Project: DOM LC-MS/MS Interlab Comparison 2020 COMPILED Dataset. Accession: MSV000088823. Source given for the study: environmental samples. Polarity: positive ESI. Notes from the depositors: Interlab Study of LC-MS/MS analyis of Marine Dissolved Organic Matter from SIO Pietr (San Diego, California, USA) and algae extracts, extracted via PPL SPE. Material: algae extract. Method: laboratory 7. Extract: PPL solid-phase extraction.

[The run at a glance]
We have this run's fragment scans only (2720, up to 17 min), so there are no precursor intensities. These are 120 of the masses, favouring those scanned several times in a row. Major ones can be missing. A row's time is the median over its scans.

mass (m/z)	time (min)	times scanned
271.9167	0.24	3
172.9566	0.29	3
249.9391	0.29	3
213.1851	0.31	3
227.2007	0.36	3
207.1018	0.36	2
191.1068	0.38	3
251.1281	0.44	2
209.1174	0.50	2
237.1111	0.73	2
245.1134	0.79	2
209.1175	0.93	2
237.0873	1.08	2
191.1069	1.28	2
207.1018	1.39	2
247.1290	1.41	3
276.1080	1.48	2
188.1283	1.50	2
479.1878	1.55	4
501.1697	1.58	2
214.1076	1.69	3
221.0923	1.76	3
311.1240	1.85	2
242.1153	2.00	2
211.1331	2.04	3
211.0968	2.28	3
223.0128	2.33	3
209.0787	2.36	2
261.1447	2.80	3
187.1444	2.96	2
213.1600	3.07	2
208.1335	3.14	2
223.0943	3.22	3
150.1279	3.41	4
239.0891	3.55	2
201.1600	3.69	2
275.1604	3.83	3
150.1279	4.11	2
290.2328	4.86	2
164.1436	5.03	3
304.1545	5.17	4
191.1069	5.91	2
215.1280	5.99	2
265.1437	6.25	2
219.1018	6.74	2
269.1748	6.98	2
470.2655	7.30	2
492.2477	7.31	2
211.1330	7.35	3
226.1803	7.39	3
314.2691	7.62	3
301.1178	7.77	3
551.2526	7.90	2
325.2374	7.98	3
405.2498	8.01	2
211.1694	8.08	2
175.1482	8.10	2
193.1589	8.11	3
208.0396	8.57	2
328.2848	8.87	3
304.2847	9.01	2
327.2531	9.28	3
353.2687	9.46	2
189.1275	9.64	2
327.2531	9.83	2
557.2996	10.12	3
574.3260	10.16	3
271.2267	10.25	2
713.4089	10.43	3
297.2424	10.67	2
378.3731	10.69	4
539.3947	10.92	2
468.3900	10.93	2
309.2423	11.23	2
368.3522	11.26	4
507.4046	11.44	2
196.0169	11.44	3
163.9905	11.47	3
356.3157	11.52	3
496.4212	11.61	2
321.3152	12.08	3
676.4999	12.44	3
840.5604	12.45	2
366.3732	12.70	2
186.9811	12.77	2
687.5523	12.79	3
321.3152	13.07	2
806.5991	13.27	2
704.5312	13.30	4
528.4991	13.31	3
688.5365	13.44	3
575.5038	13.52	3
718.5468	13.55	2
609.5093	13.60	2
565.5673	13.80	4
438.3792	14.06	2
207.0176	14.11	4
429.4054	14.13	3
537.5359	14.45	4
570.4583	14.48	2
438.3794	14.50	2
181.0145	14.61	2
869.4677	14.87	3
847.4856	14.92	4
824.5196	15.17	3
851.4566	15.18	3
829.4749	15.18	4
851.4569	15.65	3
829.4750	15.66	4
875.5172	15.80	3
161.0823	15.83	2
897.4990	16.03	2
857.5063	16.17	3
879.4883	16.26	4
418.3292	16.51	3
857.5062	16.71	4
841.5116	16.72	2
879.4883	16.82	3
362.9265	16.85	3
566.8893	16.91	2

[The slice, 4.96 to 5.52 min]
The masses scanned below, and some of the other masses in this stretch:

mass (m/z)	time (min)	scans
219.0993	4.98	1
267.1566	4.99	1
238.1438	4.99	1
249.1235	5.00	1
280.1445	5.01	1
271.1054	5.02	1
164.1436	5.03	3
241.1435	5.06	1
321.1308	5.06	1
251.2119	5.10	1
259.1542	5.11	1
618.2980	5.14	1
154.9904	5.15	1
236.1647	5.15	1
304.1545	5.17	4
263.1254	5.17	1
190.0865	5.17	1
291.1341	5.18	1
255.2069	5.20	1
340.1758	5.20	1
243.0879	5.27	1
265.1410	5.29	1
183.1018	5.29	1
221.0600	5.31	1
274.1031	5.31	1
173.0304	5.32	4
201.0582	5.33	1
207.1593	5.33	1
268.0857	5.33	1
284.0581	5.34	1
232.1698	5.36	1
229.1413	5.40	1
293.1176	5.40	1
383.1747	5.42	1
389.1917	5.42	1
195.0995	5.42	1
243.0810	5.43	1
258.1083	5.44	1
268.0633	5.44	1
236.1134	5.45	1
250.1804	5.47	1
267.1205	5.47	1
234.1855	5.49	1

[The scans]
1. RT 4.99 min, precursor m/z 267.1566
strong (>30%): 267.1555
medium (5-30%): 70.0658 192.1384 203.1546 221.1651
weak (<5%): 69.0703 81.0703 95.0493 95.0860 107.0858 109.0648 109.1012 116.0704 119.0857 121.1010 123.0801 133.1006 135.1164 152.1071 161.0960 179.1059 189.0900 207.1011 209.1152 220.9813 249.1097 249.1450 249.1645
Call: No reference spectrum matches. No formula scored well. Small ions: 109.1012 C8H13+, 95.0860 C7H11+, 81.0703 C6H9+, 70.0658 C4H8N+, 69.0703 C5H9+.

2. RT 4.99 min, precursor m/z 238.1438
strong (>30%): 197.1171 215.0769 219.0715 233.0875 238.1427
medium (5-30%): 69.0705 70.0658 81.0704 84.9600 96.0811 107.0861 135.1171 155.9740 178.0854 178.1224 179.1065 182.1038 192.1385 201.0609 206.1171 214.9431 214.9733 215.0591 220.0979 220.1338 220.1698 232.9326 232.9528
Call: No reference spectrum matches. No formula scored well. Mass differences fit H2O to 220.1338, CH4O to 206.1171. Small ions: 135.1171 C10H15+, 107.0861 C8H11+, 96.0811 C6H10N+, 81.0704 C6H9+, 70.0658 C4H8N+, 69.0705 C5H9+.

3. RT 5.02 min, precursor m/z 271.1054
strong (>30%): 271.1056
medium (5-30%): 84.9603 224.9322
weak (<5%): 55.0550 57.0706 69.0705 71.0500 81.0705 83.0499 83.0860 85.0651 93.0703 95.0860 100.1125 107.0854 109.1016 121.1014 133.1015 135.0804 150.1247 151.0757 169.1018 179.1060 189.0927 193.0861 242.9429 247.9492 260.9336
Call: Likely formula C13H16N2O3 ([M+Na]+, ion C13H16N2NaO3+). Another ion of the same compound would help confirm this. Estimated probability 0.87.
Fragment ions: m/z 271.1056 C13H16N2NaO3+ precursor; m/z 193.0861 C11H13O3+ (loss of C2H3N2Na); m/z 151.0757 C9H11O2+; m/z 135.0804 C9H11O+; m/z 133.1015 C10H13+; m/z 121.1014 C9H13+; m/z 109.1016 C8H13+; m/z 107.0854 C8H11+; m/z 95.0860 C7H11+; m/z 93.0703 C7H9+; m/z 85.0651 C5H9O+; m/z 83.0860 C6H11+; m/z 83.0499 C5H7O+; m/z 81.0705 C6H9+; m/z 71.0500 C4H7O+; m/z 69.0705 C5H9+; m/z 57.0706 C4H9+; m/z 55.0550 C4H7+

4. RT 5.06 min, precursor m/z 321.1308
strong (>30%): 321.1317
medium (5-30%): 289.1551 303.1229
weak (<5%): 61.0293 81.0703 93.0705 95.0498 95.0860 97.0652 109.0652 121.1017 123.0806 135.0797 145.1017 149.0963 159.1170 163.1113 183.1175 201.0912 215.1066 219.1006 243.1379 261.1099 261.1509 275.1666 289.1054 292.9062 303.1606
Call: Ion formula probably C15H22NaO6+. Estimated probability 0.89.
Fragment ions: m/z 321.1317 C15H22NaO6+ precursor; m/z 289.1054 C14H18NaO5+ (loss of CH4O); m/z 261.1099 C13H18NaO4+ (loss of C2H4O2); m/z 219.1006 C11H16NaO3+; m/z 215.1066 C14H15O2+; m/z 201.0912 C13H13O2+; m/z 183.1175 C14H15+; m/z 163.1113 C11H15O+; m/z 159.1170 C12H15+; m/z 149.0963 C10H13O+; m/z 145.1017 C11H13+; m/z 123.0806 C8H11O+; m/z 121.1017 C9H13+; m/z 109.0652 C7H9O+; m/z 97.0652 C6H9O+; m/z 95.0860 C7H11+; m/z 95.0498 C6H7O+; m/z 93.0705 C7H9+; m/z 81.0703 C6H9+; m/z 61.0293 C2H5O2+

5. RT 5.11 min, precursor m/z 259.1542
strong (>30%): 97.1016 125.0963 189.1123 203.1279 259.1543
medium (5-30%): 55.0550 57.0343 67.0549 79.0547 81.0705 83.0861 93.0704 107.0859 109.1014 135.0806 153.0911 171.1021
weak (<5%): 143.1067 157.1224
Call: Likely formula C13H22O5 ([M+H]+, ion C13H23O5+). Estimated probability 0.87.
Fragment ions: m/z 259.1543 C13H23O5+ precursor; m/z 203.1279 C10H19O4+ (loss of C3H4O); m/z 189.1123 C9H17O4+ (loss of C4H6O); m/z 171.1021 C9H15O3+ (loss of C4H8O2); m/z 157.1224 C9H17O2+; m/z 153.0911 C9H13O2+; m/z 143.1067 C8H15O2+; m/z 135.0806 C9H11O+; m/z 125.0963 C8H13O+; m/z 109.1014 C8H13+; m/z 107.0859 C8H11+; m/z 97.1016 C7H13+; m/z 93.0704 C7H9+; m/z 83.0861 C6H11+; m/z 81.0705 C6H9+; m/z 79.0547 C6H7+; m/z 67.0549 C5H7+; m/z 57.0343 C3H5O+; m/z 55.0550 C4H7+
Chance of each structure for C13H22O5 [M+H]+: COC(=O)CCCCCCCC(=O)OCC1CO1 (in silico), p=0.05; 9-[(3-methyloxiran-2-yl)methoxy]-9-oxononanoic acid, CC1OC1COC(=O)CCCCCCCC(=O)O, p=0.04; 10-(oxiran-2-ylmethoxy)-10-oxodecanoic acid, O=C(O)CCCCCCCCC(=O)OCC1CO1, p=0.03; not listed, p=0.88

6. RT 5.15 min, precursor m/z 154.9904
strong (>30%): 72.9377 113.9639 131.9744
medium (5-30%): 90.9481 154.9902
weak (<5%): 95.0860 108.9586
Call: Likely inorganic or metal-containing ion. Estimated probability 0.80.

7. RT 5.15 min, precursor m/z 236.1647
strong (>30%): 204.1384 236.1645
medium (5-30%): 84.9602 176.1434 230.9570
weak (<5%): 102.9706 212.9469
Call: Composition C14H22NO2+; not identified further. A better scan would help confirm this. Estimated probability 0.97.
Fragment ions: m/z 236.1645 C14H22NO2+ precursor; m/z 204.1384 C13H18NO+ (loss of CH4O); m/z 176.1434 C12H18N+ (loss of C2H4O2)

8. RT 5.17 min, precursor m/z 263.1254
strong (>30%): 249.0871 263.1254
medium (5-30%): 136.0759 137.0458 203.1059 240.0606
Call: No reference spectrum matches. No formula scored well. Small ions: 137.0458 C5H5N4O+.

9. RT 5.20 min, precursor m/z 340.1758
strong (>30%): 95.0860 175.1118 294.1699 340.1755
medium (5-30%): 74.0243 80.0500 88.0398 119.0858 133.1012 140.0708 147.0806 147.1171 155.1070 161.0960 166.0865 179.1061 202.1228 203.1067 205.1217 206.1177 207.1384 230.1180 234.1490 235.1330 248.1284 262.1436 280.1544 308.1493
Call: Likely formula C17H25NO6 ([M+H]+, ion C17H26NO6+). Estimated probability 0.97.
Fragment ions: m/z 340.1755 C17H26NO6+ precursor; m/z 308.1493 C16H22NO5+ (loss of CH4O); m/z 280.1544 C15H22NO4+ (loss of C2H4O2); m/z 248.1284 C14H18NO3+ (loss of C3H8O3); m/z 235.1330 C14H19O3+; m/z 234.1490 C14H20NO2+; m/z 230.1180 C14H16NO2+; m/z 207.1384 C13H19O2+; m/z 206.1177 C12H16NO2+; m/z 203.1067 C13H15O2+; m/z 202.1228 C13H16NO+; m/z 175.1118 C12H15O+; m/z 166.0865 C9H12NO2+; m/z 161.0960 C11H13O+; m/z 155.1070 C9H15O2+; m/z 147.1171 C11H15+; m/z 147.0806 C10H11O+; m/z 140.0708 C7H10NO2+; m/z 133.1012 C10H13+; m/z 119.0858 C9H11+; m/z 95.0860 C7H11+; m/z 88.0398 C3H6NO2+; m/z 80.0500 C5H6N+; m/z 74.0243 C2H4NO2+

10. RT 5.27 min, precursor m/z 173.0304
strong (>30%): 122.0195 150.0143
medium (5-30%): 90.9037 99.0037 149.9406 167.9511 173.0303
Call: Likely inorganic or metal-containing ion. A better scan would help confirm this. Estimated probability 0.78.

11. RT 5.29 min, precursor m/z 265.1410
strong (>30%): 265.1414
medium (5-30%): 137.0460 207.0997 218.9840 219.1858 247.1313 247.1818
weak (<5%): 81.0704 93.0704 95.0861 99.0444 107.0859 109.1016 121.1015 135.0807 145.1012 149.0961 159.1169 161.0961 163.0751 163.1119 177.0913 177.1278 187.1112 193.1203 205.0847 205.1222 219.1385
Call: Composition C13H22NaO4+; not identified further. Another ion of the same compound would help confirm this.

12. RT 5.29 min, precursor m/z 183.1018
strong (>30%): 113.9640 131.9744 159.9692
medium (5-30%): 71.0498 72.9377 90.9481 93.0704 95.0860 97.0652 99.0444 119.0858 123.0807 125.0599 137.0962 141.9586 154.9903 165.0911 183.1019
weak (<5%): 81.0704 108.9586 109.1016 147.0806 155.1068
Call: Likely formula C10H14O3 ([M+H]+, ion C10H15O3+). Much of the strong signal is not assigned to this ion.

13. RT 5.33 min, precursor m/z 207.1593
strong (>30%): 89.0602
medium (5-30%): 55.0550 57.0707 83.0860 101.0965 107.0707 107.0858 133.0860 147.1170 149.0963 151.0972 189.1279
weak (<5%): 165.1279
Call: Likely Triethylene glycol monobutyl ether, CCCCOCCOCCOCCO (C10H22O4, [M+H]+). Estimated probability 0.84.
Fragment ions: m/z 151.0972 C6H15O4+ (piece *OCCOCCOCCO); m/z 133.0860 C6H13O3+ (piece *CCOCCOCCO); m/z 107.0858 C8H11+; m/z 107.0707 C4H11O3+ (piece *OCCOCCO); m/z 101.0965 C6H13O+ (piece *CCOCCCC); m/z 89.0602 C4H9O2+ (piece *CCOCCO); m/z 83.0860 C6H11+; m/z 57.0707 C4H9+ (piece *CCCC); m/z 55.0550 C4H7+
Chance of each structure for C10H22O4 [M+H]+: Triethylene glycol monobutyl ether, CCCCOCCOCCOCCO, p=0.84; not listed, p=0.16

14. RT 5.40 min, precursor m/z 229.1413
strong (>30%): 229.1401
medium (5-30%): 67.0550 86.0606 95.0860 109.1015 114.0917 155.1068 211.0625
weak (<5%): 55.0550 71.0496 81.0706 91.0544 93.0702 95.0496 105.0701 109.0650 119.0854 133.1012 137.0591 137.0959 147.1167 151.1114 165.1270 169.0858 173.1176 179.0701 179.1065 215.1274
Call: Comes out with scan 13, and the two masses fit one molecule, C10H22O4, as [M+H]+ there and [M+Na]+ here. Without that clue: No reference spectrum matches. No formula scored well. Small ions: 173.1176 C9H17O3+, 155.1068 C9H15O2+.

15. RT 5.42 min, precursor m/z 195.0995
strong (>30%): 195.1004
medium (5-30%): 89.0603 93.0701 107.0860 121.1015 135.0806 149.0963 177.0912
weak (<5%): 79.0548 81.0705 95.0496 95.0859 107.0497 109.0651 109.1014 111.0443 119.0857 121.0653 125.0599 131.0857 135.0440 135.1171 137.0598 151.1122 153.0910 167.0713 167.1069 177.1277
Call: Ion formula probably C9H16NaO3+. Estimated probability 0.59.
Fragment ions: m/z 195.1004 C9H16NaO3+ precursor; m/z 153.0910 C9H13O2+; m/z 135.0806 C9H11O+; m/z 125.0599 C7H9O2+; m/z 121.1015 C9H13+; m/z 121.0653 C8H9O+; m/z 119.0857 C9H11+; m/z 111.0443 C6H7O2+; m/z 109.1014 C8H13+ (loss of CH3NaO3); m/z 109.0651 C7H9O+; m/z 107.0860 C8H11+; m/z 107.0497 C7H7O+; m/z 95.0859 C7H11+; m/z 95.0496 C6H7O+; m/z 93.0701 C7H9+; m/z 89.0603 C4H9O2+; m/z 81.0705 C6H9+; m/z 79.0548 C6H7+

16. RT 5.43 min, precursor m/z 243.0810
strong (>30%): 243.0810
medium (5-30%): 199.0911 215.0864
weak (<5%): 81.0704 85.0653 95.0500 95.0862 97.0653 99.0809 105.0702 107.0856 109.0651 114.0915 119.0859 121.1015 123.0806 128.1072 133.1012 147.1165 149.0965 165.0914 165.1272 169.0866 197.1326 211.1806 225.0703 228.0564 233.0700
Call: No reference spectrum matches. No formula scored well. Mass differences fit H2O to 225.0703, CO to 215.0864, CO2 to 199.0911. Small ions: 169.0866 C9H13O3+, 149.0965 C10H13O+, 128.1072 C7H14NO+, 123.0806 C8H11O+, 121.1015 C9H13+, 119.0859 C9H11+, 114.0915 C6H12NO+, 109.0651 C7H9O+, 107.0856 C8H11+, 105.0702 C8H9+, 99.0809 C6H11O+, 97.0653 C6H9O+, 95.0862 C7H11+, 85.0653 C5H9O+, 81.0704 C6H9+.

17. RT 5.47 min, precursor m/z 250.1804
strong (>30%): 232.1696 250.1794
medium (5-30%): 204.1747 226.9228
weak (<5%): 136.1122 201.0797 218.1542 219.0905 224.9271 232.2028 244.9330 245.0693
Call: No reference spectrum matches. Candidate ion formulas, none certain: C15H24NO2+ 0.94. Top candidate: [M+H]+ of C15H23NO2. Under C15H24NO2+: peaks explained: 232.1696 C15H22NO+, 218.1542 C14H20NO+, 204.1747 C14H22N+, 136.1122 C9H14N+. Mass differences fit H2O to 232.1696, CH4O to 218.1542, CH2O2 to 204.1747.

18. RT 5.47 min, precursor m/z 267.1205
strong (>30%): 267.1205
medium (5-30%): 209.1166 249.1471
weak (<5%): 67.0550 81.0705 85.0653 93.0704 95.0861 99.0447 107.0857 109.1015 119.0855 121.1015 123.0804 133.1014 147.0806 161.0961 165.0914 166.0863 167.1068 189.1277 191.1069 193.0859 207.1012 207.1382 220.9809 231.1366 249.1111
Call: Likely formula C12H20O5 ([M+Na]+, ion C12H20NaO5+). A better scan would help confirm this. Estimated probability 0.75.
Fragment ions: m/z 267.1205 C12H20NaO5+ precursor; m/z 249.1111 C12H18NaO4+ (loss of H2O); m/z 193.0859 C11H13O3+; m/z 191.1069 C12H15O2+; m/z 167.1068 C10H15O2+; m/z 165.0914 C10H13O2+; m/z 161.0961 C11H13O+; m/z 147.0806 C10H11O+; m/z 133.1014 C10H13+; m/z 123.0804 C8H11O+; m/z 121.1015 C9H13+; m/z 119.0855 C9H11+; m/z 109.1015 C8H13+; m/z 107.0857 C8H11+; m/z 99.0447 C5H7O2+; m/z 95.0861 C7H11+; m/z 93.0704 C7H9+; m/z 85.0653 C5H9O+; m/z 81.0705 C6H9+; m/z 67.0550 C5H7+

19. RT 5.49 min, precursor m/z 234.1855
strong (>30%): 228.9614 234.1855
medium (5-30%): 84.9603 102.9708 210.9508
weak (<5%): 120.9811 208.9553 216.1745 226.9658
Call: Ion formula probably C15H24NO+. Another ion of the same compound would help confirm this.

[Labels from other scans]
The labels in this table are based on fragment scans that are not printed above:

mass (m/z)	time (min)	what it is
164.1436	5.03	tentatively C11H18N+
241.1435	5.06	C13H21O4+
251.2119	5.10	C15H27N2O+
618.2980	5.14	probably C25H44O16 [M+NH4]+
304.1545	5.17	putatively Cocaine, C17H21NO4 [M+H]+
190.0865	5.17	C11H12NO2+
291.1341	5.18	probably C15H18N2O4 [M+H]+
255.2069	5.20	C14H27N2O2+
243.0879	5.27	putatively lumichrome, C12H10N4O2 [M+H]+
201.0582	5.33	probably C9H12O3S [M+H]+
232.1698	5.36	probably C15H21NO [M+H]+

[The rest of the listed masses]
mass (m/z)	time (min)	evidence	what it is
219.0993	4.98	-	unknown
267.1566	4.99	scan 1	unknown
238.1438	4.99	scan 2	unknown
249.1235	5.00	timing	probably [M+H]+ of the molecule that gives 271.1054 (C13H16N2O3)
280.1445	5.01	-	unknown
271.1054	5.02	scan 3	probably C13H16N2O3 [M+Na]+
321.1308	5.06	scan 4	tentatively C15H22NaO6+
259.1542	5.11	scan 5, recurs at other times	probably C13H22O5 [M+H]+ (perhaps background, or a peak's tail)
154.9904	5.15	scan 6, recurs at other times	probably an inorganic or metal-containing ion (perhaps background, or a peak's tail)
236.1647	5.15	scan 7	probably C14H22NO2+
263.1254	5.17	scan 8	unknown
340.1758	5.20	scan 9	probably C17H25NO6 [M+H]+
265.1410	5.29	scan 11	probably C13H22NaO4+
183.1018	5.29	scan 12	probably C10H14O3 [M+H]+ (the spectrum may be mixed)
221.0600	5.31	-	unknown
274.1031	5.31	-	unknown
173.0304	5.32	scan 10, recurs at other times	probably an inorganic or metal-containing ion (perhaps background, or a peak's tail)
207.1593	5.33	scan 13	likely Triethylene glycol monobutyl ether, C10H22O4 [M+H]+, usually a lab contaminant
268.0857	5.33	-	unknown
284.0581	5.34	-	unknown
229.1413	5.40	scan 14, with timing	probably [M+Na]+ of the molecule that gives 207.1593 (likely Triethylene glycol monobutyl ether), usually a lab contaminant
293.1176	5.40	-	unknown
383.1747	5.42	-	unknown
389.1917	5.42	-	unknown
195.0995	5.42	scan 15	tentatively C9H16NaO3+
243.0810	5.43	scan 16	unknown
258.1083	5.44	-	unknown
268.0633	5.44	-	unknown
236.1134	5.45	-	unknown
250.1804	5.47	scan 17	unknown
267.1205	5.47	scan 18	probably C12H20O5 [M+Na]+
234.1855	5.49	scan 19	tentatively C15H24NO+

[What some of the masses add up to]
- At 5.02 min, 2 masses probably come from one molecule, C13H16N2O3: 271.1054 [M+Na]+ and 249.1235 [M+H]+.
- At 5.33 min, 2 masses probably come from one molecule, likely Triethylene glycol monobutyl ether (C10H22O4), usually a lab contaminant: 207.1593 [M+H]+ and 229.1413 [M+Na]+.